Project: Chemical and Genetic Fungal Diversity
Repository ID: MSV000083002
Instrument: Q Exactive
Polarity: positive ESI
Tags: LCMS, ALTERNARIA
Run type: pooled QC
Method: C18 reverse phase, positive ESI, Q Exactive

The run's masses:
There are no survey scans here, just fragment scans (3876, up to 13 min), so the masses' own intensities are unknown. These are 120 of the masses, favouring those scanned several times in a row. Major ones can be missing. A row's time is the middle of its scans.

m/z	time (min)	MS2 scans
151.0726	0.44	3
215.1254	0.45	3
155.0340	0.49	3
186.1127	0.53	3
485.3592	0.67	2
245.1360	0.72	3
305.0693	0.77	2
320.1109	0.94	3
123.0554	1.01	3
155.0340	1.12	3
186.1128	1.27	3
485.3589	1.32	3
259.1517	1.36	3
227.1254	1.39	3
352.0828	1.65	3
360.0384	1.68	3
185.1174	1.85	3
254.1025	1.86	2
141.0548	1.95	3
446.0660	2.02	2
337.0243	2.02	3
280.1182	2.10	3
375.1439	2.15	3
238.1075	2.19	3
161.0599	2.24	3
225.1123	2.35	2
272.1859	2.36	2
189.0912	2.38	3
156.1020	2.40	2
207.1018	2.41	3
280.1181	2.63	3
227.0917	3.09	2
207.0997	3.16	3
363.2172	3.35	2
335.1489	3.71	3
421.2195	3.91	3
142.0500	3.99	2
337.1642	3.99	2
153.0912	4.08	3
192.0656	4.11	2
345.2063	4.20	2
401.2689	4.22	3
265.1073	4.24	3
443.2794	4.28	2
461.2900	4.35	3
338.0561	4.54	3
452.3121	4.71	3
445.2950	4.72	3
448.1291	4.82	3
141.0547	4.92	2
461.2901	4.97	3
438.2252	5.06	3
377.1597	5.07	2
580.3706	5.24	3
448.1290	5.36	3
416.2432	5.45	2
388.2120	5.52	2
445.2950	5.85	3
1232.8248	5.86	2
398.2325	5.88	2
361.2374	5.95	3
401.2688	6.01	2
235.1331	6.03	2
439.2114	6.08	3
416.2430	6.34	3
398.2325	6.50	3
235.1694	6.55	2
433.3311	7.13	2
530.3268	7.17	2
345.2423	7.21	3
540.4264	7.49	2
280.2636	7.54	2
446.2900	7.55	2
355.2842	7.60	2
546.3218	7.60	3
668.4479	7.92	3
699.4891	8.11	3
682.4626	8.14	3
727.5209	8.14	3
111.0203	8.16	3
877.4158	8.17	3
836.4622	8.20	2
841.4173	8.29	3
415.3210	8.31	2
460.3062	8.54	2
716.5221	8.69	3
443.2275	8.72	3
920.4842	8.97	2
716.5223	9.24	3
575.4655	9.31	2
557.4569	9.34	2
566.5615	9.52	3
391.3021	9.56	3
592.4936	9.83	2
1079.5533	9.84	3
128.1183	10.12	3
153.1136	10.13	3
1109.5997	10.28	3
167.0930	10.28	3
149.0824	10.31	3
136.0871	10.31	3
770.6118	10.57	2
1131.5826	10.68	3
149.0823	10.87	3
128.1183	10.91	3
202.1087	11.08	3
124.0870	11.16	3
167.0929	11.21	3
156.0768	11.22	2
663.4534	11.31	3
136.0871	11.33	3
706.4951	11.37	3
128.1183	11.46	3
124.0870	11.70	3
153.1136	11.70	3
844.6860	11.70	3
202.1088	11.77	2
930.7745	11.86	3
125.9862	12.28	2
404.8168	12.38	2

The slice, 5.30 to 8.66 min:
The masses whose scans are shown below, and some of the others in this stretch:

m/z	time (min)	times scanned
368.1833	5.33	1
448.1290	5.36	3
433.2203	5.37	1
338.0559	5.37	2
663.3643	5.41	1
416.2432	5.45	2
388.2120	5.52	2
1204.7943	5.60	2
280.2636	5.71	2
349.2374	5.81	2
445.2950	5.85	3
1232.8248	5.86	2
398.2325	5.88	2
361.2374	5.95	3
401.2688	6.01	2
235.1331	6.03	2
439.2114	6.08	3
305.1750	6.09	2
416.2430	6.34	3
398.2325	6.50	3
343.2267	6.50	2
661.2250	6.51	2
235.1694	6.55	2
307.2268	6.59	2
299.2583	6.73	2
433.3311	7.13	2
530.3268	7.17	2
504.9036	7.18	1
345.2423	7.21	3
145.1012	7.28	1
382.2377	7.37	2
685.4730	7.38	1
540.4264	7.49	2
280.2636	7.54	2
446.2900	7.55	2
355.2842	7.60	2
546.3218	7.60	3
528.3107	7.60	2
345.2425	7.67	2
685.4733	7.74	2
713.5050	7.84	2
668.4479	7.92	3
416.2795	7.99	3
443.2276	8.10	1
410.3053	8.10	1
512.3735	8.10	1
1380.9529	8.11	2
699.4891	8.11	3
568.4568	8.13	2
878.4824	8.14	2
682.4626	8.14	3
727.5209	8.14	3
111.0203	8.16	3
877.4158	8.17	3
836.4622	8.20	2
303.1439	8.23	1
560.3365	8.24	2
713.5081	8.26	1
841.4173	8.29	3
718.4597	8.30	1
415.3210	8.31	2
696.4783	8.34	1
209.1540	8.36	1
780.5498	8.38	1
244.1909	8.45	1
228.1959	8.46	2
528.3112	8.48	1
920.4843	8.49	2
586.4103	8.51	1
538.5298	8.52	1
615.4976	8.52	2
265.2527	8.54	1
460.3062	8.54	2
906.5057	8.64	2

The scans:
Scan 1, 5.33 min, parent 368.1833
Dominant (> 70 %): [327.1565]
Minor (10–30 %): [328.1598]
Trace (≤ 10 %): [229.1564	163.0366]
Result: Tentative composition C20H27NNaO4+.
Peak formulas, by exact mass:
m/z 327.1565 C18H24NaO4+
m/z 229.1564 C14H22NaO+

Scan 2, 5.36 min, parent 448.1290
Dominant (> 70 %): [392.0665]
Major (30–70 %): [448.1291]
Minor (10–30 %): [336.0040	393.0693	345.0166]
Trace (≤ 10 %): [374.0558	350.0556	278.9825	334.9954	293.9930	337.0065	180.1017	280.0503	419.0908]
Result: Likely metal adduct ion.

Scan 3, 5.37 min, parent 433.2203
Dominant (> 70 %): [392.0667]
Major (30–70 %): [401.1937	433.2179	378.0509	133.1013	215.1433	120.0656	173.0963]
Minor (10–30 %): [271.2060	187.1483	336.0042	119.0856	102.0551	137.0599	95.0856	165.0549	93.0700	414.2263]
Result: Tentative composition C22H34NaO7+. A better scan would help confirm this.
Peak formulas, by exact mass:
m/z 433.2179 C22H34NaO7+ precursor
m/z 401.1937 C21H30NaO6+
m/z 271.2060 C19H27O+
m/z 215.1433 C15H19O+
m/z 187.1483 C14H19+
m/z 173.0963 C12H13O+
m/z 165.0549 C9H9O3+
m/z 137.0599 C8H9O2+
m/z 133.1013 C10H13+
m/z 119.0856 C9H11+
m/z 95.0856 C7H11+
m/z 93.0700 C7H9+

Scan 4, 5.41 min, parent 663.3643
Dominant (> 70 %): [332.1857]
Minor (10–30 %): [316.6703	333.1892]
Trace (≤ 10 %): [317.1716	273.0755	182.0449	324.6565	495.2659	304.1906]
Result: Tentative composition C38H51N2O8+.
Peak formulas, by exact mass:
m/z 332.1857 C19H26NO4+
m/z 317.1716 C14H25N2O6+

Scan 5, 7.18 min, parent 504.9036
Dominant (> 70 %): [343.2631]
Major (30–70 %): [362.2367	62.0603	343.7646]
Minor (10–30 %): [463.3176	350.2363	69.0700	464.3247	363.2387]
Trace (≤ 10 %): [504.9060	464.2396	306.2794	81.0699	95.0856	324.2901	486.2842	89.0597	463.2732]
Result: Fragments with one fitting formula: 95.0856 C7H11+, 89.0597 C4H9O2+, 81.0699 C6H9+, 69.0700 C5H9+, 62.0603 C2H8NO+.

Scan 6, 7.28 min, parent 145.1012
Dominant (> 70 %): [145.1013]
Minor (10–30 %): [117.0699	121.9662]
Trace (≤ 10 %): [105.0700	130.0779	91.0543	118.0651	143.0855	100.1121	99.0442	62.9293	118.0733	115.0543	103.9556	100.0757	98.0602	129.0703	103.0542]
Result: Ion formula C11H13+; adduct and structure open.
Peak formulas, by exact mass:
m/z 145.1013 C11H13+ precursor
m/z 130.0779 C10H10+•
m/z 129.0703 C10H9+
m/z 117.0699 C9H9+
m/z 115.0543 C9H7+
m/z 105.0700 C8H9+
m/z 103.0542 C8H7+
m/z 91.0543 C7H7+

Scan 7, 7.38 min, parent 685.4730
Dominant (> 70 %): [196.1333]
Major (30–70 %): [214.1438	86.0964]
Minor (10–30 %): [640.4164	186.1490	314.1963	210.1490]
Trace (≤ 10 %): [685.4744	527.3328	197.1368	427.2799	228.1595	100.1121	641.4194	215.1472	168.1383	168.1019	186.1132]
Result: Ion formula C35H65N4O9+; adduct and structure open. Class: Peptidomimetics.
Peak formulas, by exact mass:
m/z 685.4744 C35H65N4O9+ precursor
m/z 640.4164 C33H58N3O9+
m/z 527.3328 C27H47N2O8+
m/z 427.2799 C22H39N2O6+
m/z 314.1963 C16H28NO5+
m/z 228.1595 C12H22NO3+
m/z 214.1438 C11H20NO3+
m/z 210.1490 C12H20NO2+
m/z 196.1333 C11H18NO2+
m/z 186.1490 C10H20NO2+
m/z 100.1121 C6H14N+
m/z 86.0964 C5H12N+

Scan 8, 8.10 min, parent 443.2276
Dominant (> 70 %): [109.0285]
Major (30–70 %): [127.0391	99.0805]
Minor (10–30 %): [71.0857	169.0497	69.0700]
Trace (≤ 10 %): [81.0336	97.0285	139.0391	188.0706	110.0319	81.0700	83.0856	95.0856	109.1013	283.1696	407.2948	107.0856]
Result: Ion formula C22H35O9+; adduct and structure open.
Peak formulas, by exact mass:
m/z 169.0497 C8H9O4+
m/z 139.0391 C7H7O3+
m/z 127.0391 C6H7O3+
m/z 109.0285 C6H5O2+
m/z 99.0805 C6H11O+
m/z 97.0285 C5H5O2+
m/z 81.0336 C5H5O+
m/z 71.0857 C5H11+
m/z 69.0700 C5H9+

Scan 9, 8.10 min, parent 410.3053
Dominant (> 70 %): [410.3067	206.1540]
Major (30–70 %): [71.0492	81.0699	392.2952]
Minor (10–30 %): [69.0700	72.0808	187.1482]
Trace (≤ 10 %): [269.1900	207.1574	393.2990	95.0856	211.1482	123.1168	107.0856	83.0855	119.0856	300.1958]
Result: Ion formula C27H40NO2+; adduct and structure open.
Peak formulas, by exact mass:
m/z 410.3067 C27H40NO2+ precursor
m/z 392.2952 C27H38NO+
m/z 300.1958 C19H26NO2+
m/z 269.1900 C19H25O+
m/z 211.1482 C16H19+
m/z 206.1540 C13H20NO+
m/z 187.1482 C14H19+
m/z 123.1168 C9H15+
m/z 119.0856 C9H11+
m/z 107.0856 C8H11+
m/z 95.0856 C7H11+
m/z 83.0855 C6H11+
m/z 81.0699 C6H9+
m/z 72.0808 C4H10N+
m/z 71.0492 C4H7O+
m/z 69.0700 C5H9+

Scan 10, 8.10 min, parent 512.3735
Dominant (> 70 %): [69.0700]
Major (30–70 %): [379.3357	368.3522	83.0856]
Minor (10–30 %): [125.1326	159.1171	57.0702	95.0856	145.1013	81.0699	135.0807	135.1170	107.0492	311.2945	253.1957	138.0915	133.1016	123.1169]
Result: Tentative composition C32H50NO4+.
Peak formulas, by exact mass:
m/z 379.3357 C28H43+
m/z 311.2945 C20H39O2+
m/z 253.1957 C19H25+
m/z 159.1171 C12H15+
m/z 145.1013 C11H13+
m/z 138.0915 C8H12NO+
m/z 135.1170 C10H15+
m/z 135.0807 C9H11O+
m/z 133.1016 C10H13+
m/z 125.1326 C9H17+
m/z 123.1169 C9H15+
m/z 107.0492 C7H7O+
m/z 95.0856 C7H11+
m/z 83.0856 C6H11+
m/z 81.0699 C6H9+
m/z 69.0700 C5H9+
m/z 57.0702 C4H9+

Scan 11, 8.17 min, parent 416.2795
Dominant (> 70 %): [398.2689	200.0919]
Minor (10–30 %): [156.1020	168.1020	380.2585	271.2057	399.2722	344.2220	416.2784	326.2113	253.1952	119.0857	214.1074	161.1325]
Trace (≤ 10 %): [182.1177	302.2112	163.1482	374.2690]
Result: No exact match. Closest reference: a known compound, CCC(C)c1c(O)c(C(=O)C2C3C(C)CC(C)CC3C=CC2C2(C)OC2C)c(O)n1C ([M+H]+ 430.2952), shifted by -14.0157 (-CH2). That gives C25H37NO4 ([M+H]+). Most simply one CH2 fewer (demethylated form or lower homolog), position undetermined. The formula is firmer than the structure.
Peak formulas, by exact mass:
m/z 416.2784 C25H38NO4+ precursor
m/z 398.2689 C25H36NO3+
m/z 380.2585 C25H34NO2+
m/z 374.2690 C23H36NO3+
m/z 344.2220 C21H30NO3+
m/z 326.2113 C21H28NO2+
m/z 302.2112 C19H28NO2+
m/z 214.1074 C10H16NO4+
m/z 200.0919 C9H14NO4+
m/z 182.1177 C10H16NO2+
m/z 168.1020 C9H14NO2+
m/z 163.1482 C12H19+
m/z 161.1325 C12H17+
m/z 156.1020 C8H14NO2+
m/z 119.0857 C9H11+

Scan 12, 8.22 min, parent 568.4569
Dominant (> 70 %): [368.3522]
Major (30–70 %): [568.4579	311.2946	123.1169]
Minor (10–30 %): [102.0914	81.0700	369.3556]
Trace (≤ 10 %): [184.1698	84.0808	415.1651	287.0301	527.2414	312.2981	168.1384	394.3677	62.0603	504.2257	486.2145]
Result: C33H62NO6+; most likely C33H61NO6 as [M+H]+. No structure assigned. Class: Fatty Acyls.
Peak formulas, by exact mass:
m/z 568.4579 C33H62NO6+ precursor
m/z 394.3677 C25H48NO2+
m/z 368.3522 C23H46NO2+
m/z 311.2946 C20H39O2+
m/z 184.1698 C11H22NO+
m/z 168.1384 C10H18NO+
m/z 123.1169 C9H15+
m/z 102.0914 C5H12NO+
m/z 84.0808 C5H10N+
m/z 81.0700 C6H9+
m/z 62.0603 C2H8NO+
Structure candidates for C33H61NO6 [M+H]+, most likely first:
22% CCCCCCCCCCCCCCCCCC(=O)OCCN1C(C)(C)CC(OC(=O)CCC(=O)O)CC1(C)C (in silico)
78% other

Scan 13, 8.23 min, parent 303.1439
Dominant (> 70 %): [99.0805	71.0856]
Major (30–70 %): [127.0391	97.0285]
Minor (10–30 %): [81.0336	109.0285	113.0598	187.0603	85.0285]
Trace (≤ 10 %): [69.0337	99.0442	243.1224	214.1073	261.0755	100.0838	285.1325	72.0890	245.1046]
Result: Ion formula C14H23O7+; adduct and structure open.
Peak formulas, by exact mass:
m/z 243.1224 C12H19O5+
m/z 187.0603 C8H11O5+
m/z 127.0391 C6H7O3+
m/z 113.0598 C6H9O2+
m/z 109.0285 C6H5O2+
m/z 99.0805 C6H11O+
m/z 99.0442 C5H7O2+
m/z 97.0285 C5H5O2+
m/z 85.0285 C4H5O2+
m/z 81.0336 C5H5O+
m/z 71.0856 C5H11+
m/z 69.0337 C4H5O+

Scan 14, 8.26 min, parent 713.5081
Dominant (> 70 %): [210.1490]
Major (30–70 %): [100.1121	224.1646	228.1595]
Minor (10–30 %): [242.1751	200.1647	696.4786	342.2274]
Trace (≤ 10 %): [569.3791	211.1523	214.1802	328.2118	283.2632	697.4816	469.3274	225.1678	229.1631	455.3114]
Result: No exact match. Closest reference: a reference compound, CCC(C)C1C(=O)OC(C(C)C)C(=O)N(C)C(C(C)C)C(=O)OC(C(C)C)C(=O)N(C)C(C(C)C)C(=O)OC(CC(C)C)C(=O)N1C ([M+NH4]+ 685.4746), shifted by +28.0313 (+C2H4). Likely C37H65N3O9, observed as [M+NH4]+. The link is tentative.
Peak formulas, by exact mass:
m/z 696.4786 C37H66N3O9+
m/z 569.3791 C30H53N2O8+
m/z 469.3274 C25H45N2O6+
m/z 455.3114 C24H43N2O6+
m/z 328.2118 C17H30NO5+
m/z 242.1751 C13H24NO3+
m/z 228.1595 C12H22NO3+
m/z 224.1646 C13H22NO2+
m/z 214.1802 C12H24NO2+
m/z 210.1490 C12H20NO2+
m/z 200.1647 C11H22NO2+
m/z 100.1121 C6H14N+

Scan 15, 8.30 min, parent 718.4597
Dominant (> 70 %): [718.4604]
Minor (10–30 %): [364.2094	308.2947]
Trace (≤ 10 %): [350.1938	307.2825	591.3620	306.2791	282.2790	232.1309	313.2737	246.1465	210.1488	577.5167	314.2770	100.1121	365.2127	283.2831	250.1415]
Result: C37H65N3NaO9+; most likely C37H65N3O9 as [M+Na]+. No structure assigned.
Peak formulas, by exact mass:
m/z 718.4604 C37H65N3NaO9+ precursor
m/z 591.3620 C30H52N2NaO8+
m/z 350.1938 C17H29NNaO5+
m/z 313.2737 C19H37O3+
m/z 308.2947 C20H38NO+
m/z 306.2791 C20H36NO+
m/z 282.2790 C18H36NO+
m/z 250.1415 C12H21NNaO3+
m/z 246.1465 C13H21NNaO2+
m/z 232.1309 C12H19NNaO2+
m/z 210.1488 C12H20NO2+
m/z 100.1121 C6H14N+

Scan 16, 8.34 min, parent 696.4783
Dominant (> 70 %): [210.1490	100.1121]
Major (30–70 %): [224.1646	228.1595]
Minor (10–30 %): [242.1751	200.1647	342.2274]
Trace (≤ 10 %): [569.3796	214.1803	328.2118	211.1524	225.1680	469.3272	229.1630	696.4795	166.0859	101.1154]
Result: Appears at about the same time as scan 15, and the two masses fit one molecule, C37H65N3O9, as [M+Na]+ there and [M+H]+ here. That would make the ion C37H66N3O9+.
Peak formulas, by exact mass:
m/z 696.4795 C37H66N3O9+ precursor
m/z 569.3796 C30H53N2O8+
m/z 469.3272 C25H45N2O6+
m/z 342.2274 C18H32NO5+
m/z 328.2118 C17H30NO5+
m/z 242.1751 C13H24NO3+
m/z 228.1595 C12H22NO3+
m/z 224.1646 C13H22NO2+
m/z 214.1803 C12H24NO2+
m/z 210.1490 C12H20NO2+
m/z 200.1647 C11H22NO2+
m/z 166.0859 C9H12NO2+
m/z 100.1121 C6H14N+

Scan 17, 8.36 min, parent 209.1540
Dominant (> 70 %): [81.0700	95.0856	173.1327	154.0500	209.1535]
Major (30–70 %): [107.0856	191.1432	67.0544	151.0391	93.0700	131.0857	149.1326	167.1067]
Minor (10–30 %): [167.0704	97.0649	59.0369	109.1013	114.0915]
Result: Ion formula C13H21O2+; adduct and structure open.
Peak formulas, by exact mass:
m/z 209.1535 C13H21O2+ precursor
m/z 191.1432 C13H19O+
m/z 173.1327 C13H17+
m/z 167.1067 C10H15O2+
m/z 149.1326 C11H17+
m/z 131.0857 C10H11+
m/z 109.1013 C8H13+
m/z 107.0856 C8H11+
m/z 97.0649 C6H9O+
m/z 95.0856 C7H11+
m/z 93.0700 C7H9+
m/z 81.0700 C6H9+
m/z 67.0544 C5H7+

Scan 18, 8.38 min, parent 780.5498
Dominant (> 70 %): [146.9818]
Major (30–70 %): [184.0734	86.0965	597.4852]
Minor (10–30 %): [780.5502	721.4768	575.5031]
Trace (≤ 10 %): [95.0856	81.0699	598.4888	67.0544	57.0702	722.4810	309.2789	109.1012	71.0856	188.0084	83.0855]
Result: C42H80NNaO8P+; most likely C42H80NO8P as [M+Na]+. No structure assigned.
Peak formulas, by exact mass:
m/z 780.5502 C42H80NNaO8P+ precursor
m/z 721.4768 C39H71NaO8P+
m/z 309.2789 C20H37O2+
m/z 188.0084 C4H8NNaO4P+
m/z 146.9818 C2H5NaO4P+
m/z 109.1012 C8H13+
m/z 95.0856 C7H11+
m/z 86.0965 C5H12N+
m/z 83.0855 C6H11+
m/z 81.0699 C6H9+
m/z 71.0856 C5H11+
m/z 67.0544 C5H7+
m/z 57.0702 C4H9+

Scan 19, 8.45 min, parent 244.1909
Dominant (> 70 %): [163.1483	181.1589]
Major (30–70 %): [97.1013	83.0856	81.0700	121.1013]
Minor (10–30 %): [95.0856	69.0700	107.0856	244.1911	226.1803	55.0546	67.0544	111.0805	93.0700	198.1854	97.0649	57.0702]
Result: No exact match. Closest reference: Brassylic acid, O=C(O)CCCCCCCCCCCC(=O)O ([M+H]+ 245.1747), shifted by -0.9840 (+HN -O). So [M+H]+ of C13H25NO3. Most simply O replaced by NH (such as acid to amide), position undetermined. Treat the relationship as a lead only.
Peak formulas, by exact mass:
m/z 244.1911 C13H26NO3+ precursor
m/z 226.1803 C13H24NO2+
m/z 198.1854 C12H24NO+
m/z 181.1589 C12H21O+
m/z 163.1483 C12H19+
m/z 121.1013 C9H13+
m/z 111.0805 C7H11O+
m/z 107.0856 C8H11+
m/z 97.1013 C7H13+
m/z 97.0649 C6H9O+
m/z 95.0856 C7H11+
m/z 93.0700 C7H9+
m/z 83.0856 C6H11+
m/z 81.0700 C6H9+
m/z 69.0700 C5H9+
m/z 67.0544 C5H7+
m/z 57.0702 C4H9+
m/z 55.0546 C4H7+

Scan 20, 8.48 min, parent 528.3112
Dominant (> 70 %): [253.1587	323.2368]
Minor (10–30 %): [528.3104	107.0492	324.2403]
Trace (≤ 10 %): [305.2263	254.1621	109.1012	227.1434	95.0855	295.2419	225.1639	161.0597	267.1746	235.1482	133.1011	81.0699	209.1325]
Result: Ion formula C34H42NO4+; adduct and structure open.
Peak formulas, by exact mass:
m/z 528.3104 C34H42NO4+ precursor
m/z 323.2368 C23H31O+
m/z 305.2263 C23H29+
m/z 295.2419 C22H31+
m/z 267.1746 C19H23O+
m/z 253.1587 C18H21O+
m/z 235.1482 C18H19+
m/z 227.1434 C16H19O+
m/z 225.1639 C17H21+
m/z 161.0597 C10H9O2+
m/z 133.1011 C10H13+
m/z 109.1012 C8H13+
m/z 107.0492 C7H7O+
m/z 95.0855 C7H11+

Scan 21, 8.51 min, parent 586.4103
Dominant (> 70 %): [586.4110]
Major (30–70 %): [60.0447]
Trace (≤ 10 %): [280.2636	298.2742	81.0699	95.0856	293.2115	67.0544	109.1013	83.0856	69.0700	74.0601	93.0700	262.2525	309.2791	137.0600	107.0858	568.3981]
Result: Ion formula C35H56NO6+; adduct and structure open.
Peak formulas, by exact mass:
m/z 586.4110 C35H56NO6+ precursor
m/z 298.2742 C18H36NO2+
m/z 293.2115 C18H29O3+
m/z 280.2636 C18H34NO+
m/z 109.1013 C8H13+
m/z 95.0856 C7H11+
m/z 83.0856 C6H11+
m/z 81.0699 C6H9+
m/z 74.0601 C3H8NO+
m/z 69.0700 C5H9+
m/z 67.0544 C5H7+
m/z 60.0447 C2H6NO+

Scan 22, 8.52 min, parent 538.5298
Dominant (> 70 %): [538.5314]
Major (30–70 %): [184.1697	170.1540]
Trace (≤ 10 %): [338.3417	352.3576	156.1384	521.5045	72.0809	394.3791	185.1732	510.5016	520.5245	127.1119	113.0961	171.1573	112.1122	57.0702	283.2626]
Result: C33H68N3O2+; most likely C33H67N3O2 as [M+H]+. No structure assigned.
Peak formulas, by exact mass:
m/z 538.5314 C33H68N3O2+ precursor
m/z 521.5045 C33H65N2O2+
m/z 394.3791 C24H48N3O+
m/z 352.3576 C23H46NO+
m/z 338.3417 C22H44NO+
m/z 184.1697 C11H22NO+
m/z 170.1540 C10H20NO+
m/z 156.1384 C9H18NO+
m/z 127.1119 C8H15O+
m/z 113.0961 C7H13O+
m/z 72.0809 C4H10N+

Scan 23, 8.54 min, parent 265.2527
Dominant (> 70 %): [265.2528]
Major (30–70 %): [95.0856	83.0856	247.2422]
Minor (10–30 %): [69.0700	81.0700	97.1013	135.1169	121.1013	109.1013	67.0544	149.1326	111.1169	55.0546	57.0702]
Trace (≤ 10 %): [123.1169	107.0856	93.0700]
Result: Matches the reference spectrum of FA 18:1: C18H34O2, ion [M+H-H2O]+.
Peak formulas, by exact mass:
m/z 265.2528 C18H33O+ precursor
m/z 247.2422 C18H31+
m/z 149.1326 C11H17+
m/z 135.1169 C10H15+
m/z 123.1169 C9H15+
m/z 121.1013 C9H13+
m/z 111.1169 C8H15+
m/z 109.1013 C8H13+
m/z 107.0856 C8H11+
m/z 97.1013 C7H13+
m/z 95.0856 C7H11+
m/z 93.0700 C7H9+
m/z 83.0856 C6H11+
m/z 81.0700 C6H9+
m/z 69.0700 C5H9+
m/z 67.0544 C5H7+
m/z 57.0702 C4H9+
m/z 55.0546 C4H7+

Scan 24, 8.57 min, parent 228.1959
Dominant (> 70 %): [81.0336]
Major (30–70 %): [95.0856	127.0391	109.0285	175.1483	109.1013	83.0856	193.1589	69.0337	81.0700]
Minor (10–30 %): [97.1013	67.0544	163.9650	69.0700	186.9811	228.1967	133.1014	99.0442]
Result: Ion formula C13H26NO2+; adduct and structure open.
Peak formulas, by exact mass:
m/z 228.1967 C13H26NO2+ precursor
m/z 193.1589 C13H21O+
m/z 175.1483 C13H19+
m/z 133.1014 C10H13+
m/z 109.1013 C8H13+
m/z 99.0442 C5H7O2+
m/z 97.1013 C7H13+
m/z 95.0856 C7H11+
m/z 83.0856 C6H11+
m/z 81.0700 C6H9+
m/z 81.0336 C5H5O+
m/z 69.0700 C5H9+
m/z 69.0337 C4H5O+
m/z 67.0544 C5H7+

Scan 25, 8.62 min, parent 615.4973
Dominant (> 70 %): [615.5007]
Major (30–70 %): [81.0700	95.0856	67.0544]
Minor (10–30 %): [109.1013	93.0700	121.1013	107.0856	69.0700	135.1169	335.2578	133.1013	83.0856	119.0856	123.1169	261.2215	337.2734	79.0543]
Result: C39H67O5+; most likely C39H66O5 as [M+H]+. No structure assigned.
Peak formulas, by exact mass:
m/z 615.5007 C39H67O5+ precursor
m/z 337.2734 C21H37O3+
m/z 335.2578 C21H35O3+
m/z 261.2215 C18H29O+
m/z 135.1169 C10H15+
m/z 133.1013 C10H13+
m/z 123.1169 C9H15+
m/z 121.1013 C9H13+
m/z 119.0856 C9H11+
m/z 109.1013 C8H13+
m/z 107.0856 C8H11+
m/z 95.0856 C7H11+
m/z 93.0700 C7H9+
m/z 83.0856 C6H11+
m/z 81.0700 C6H9+
m/z 79.0543 C6H7+
m/z 69.0700 C5H9+
m/z 67.0544 C5H7+

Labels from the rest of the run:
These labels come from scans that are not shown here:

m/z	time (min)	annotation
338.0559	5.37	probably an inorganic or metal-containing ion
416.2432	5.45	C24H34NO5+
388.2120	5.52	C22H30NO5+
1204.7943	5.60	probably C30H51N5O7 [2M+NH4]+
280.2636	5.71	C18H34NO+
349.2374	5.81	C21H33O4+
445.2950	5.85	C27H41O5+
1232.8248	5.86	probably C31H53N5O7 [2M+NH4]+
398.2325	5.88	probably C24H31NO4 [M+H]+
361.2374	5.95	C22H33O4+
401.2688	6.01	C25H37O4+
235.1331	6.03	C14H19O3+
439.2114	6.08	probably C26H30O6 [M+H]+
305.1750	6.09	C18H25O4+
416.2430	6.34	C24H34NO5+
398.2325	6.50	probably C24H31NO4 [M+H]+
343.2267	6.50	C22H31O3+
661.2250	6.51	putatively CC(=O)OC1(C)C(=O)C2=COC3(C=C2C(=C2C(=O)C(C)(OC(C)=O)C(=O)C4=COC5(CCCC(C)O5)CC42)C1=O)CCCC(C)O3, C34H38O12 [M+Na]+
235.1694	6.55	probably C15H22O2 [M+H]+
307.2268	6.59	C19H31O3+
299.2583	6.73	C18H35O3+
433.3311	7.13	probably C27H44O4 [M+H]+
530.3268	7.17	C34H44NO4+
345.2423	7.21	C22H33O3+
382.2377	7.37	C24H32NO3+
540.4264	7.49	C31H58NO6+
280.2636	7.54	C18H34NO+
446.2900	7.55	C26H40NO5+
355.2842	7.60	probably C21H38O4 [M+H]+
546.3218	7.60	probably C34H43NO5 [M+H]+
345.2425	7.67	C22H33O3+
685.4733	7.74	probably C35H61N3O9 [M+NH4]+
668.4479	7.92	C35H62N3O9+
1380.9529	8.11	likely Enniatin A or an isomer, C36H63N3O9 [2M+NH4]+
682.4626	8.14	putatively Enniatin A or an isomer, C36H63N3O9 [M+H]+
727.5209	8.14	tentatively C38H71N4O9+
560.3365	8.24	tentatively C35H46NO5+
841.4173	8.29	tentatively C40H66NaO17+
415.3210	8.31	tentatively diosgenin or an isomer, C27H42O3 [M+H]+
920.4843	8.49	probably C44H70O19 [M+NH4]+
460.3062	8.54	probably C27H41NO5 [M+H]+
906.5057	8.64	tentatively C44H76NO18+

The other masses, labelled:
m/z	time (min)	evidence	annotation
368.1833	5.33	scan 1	tentatively C20H27NNaO4+
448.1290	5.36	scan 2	probably a metal adduct ion
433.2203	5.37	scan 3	tentatively C22H34NaO7+
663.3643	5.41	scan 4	tentatively C38H51N2O8+
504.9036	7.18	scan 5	unassigned
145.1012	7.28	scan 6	C11H13+
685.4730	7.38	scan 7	C35H65N4O9+
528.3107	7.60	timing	probably [M+H-H2O]+ of the molecule that gives 546.3218 (C34H43NO5)
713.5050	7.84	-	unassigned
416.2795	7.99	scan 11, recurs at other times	probably C25H37NO4 [M+H]+ (perhaps background, or a peak's tail)
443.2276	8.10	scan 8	C22H35O9+
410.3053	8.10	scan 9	C27H40NO2+
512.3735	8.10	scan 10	tentatively C32H50NO4+
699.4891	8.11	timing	probably [M+NH4]+ of the molecule that gives 682.4626 (putatively Enniatin A or an isomer)
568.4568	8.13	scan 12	probably C33H61NO6 [M+H]+
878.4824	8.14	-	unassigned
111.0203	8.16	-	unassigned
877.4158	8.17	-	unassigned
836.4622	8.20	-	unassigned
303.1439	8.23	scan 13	C14H23O7+
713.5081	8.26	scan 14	probably C37H65N3O9 [M+NH4]+
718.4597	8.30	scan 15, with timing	probably [M+Na]+ of the molecule that gives 696.4783 (C37H65N3O9)
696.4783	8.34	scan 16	probably C37H65N3O9 [M+H]+
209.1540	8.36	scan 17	C13H21O2+
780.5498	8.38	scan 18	probably C42H80NO8P [M+Na]+
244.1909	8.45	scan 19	probably C13H25NO3 [M+H]+
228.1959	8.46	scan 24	C13H26NO2+
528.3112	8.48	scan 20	C34H42NO4+
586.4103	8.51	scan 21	C35H56NO6+
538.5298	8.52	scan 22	probably C33H67N3O2 [M+H]+
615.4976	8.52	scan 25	probably C39H66O5 [M+H]+
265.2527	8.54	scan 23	putatively FA 18:1, C18H34O2 [M+H-H2O]+

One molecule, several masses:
- At 7.60 min, 2 masses probably come from one molecule, C34H43NO5: 546.3218 [M+H]+ and 528.3107 [M+H-H2O]+.
- At 8.14 min, 2 masses probably come from one molecule, putatively Enniatin A or an isomer (C36H63N3O9): 682.4626 [M+H]+ and 699.4891 [M+NH4]+.
- At 8.34 min, 2 masses probably come from one molecule, C37H65N3O9: 696.4783 [M+H]+ and 718.4597 [M+Na]+.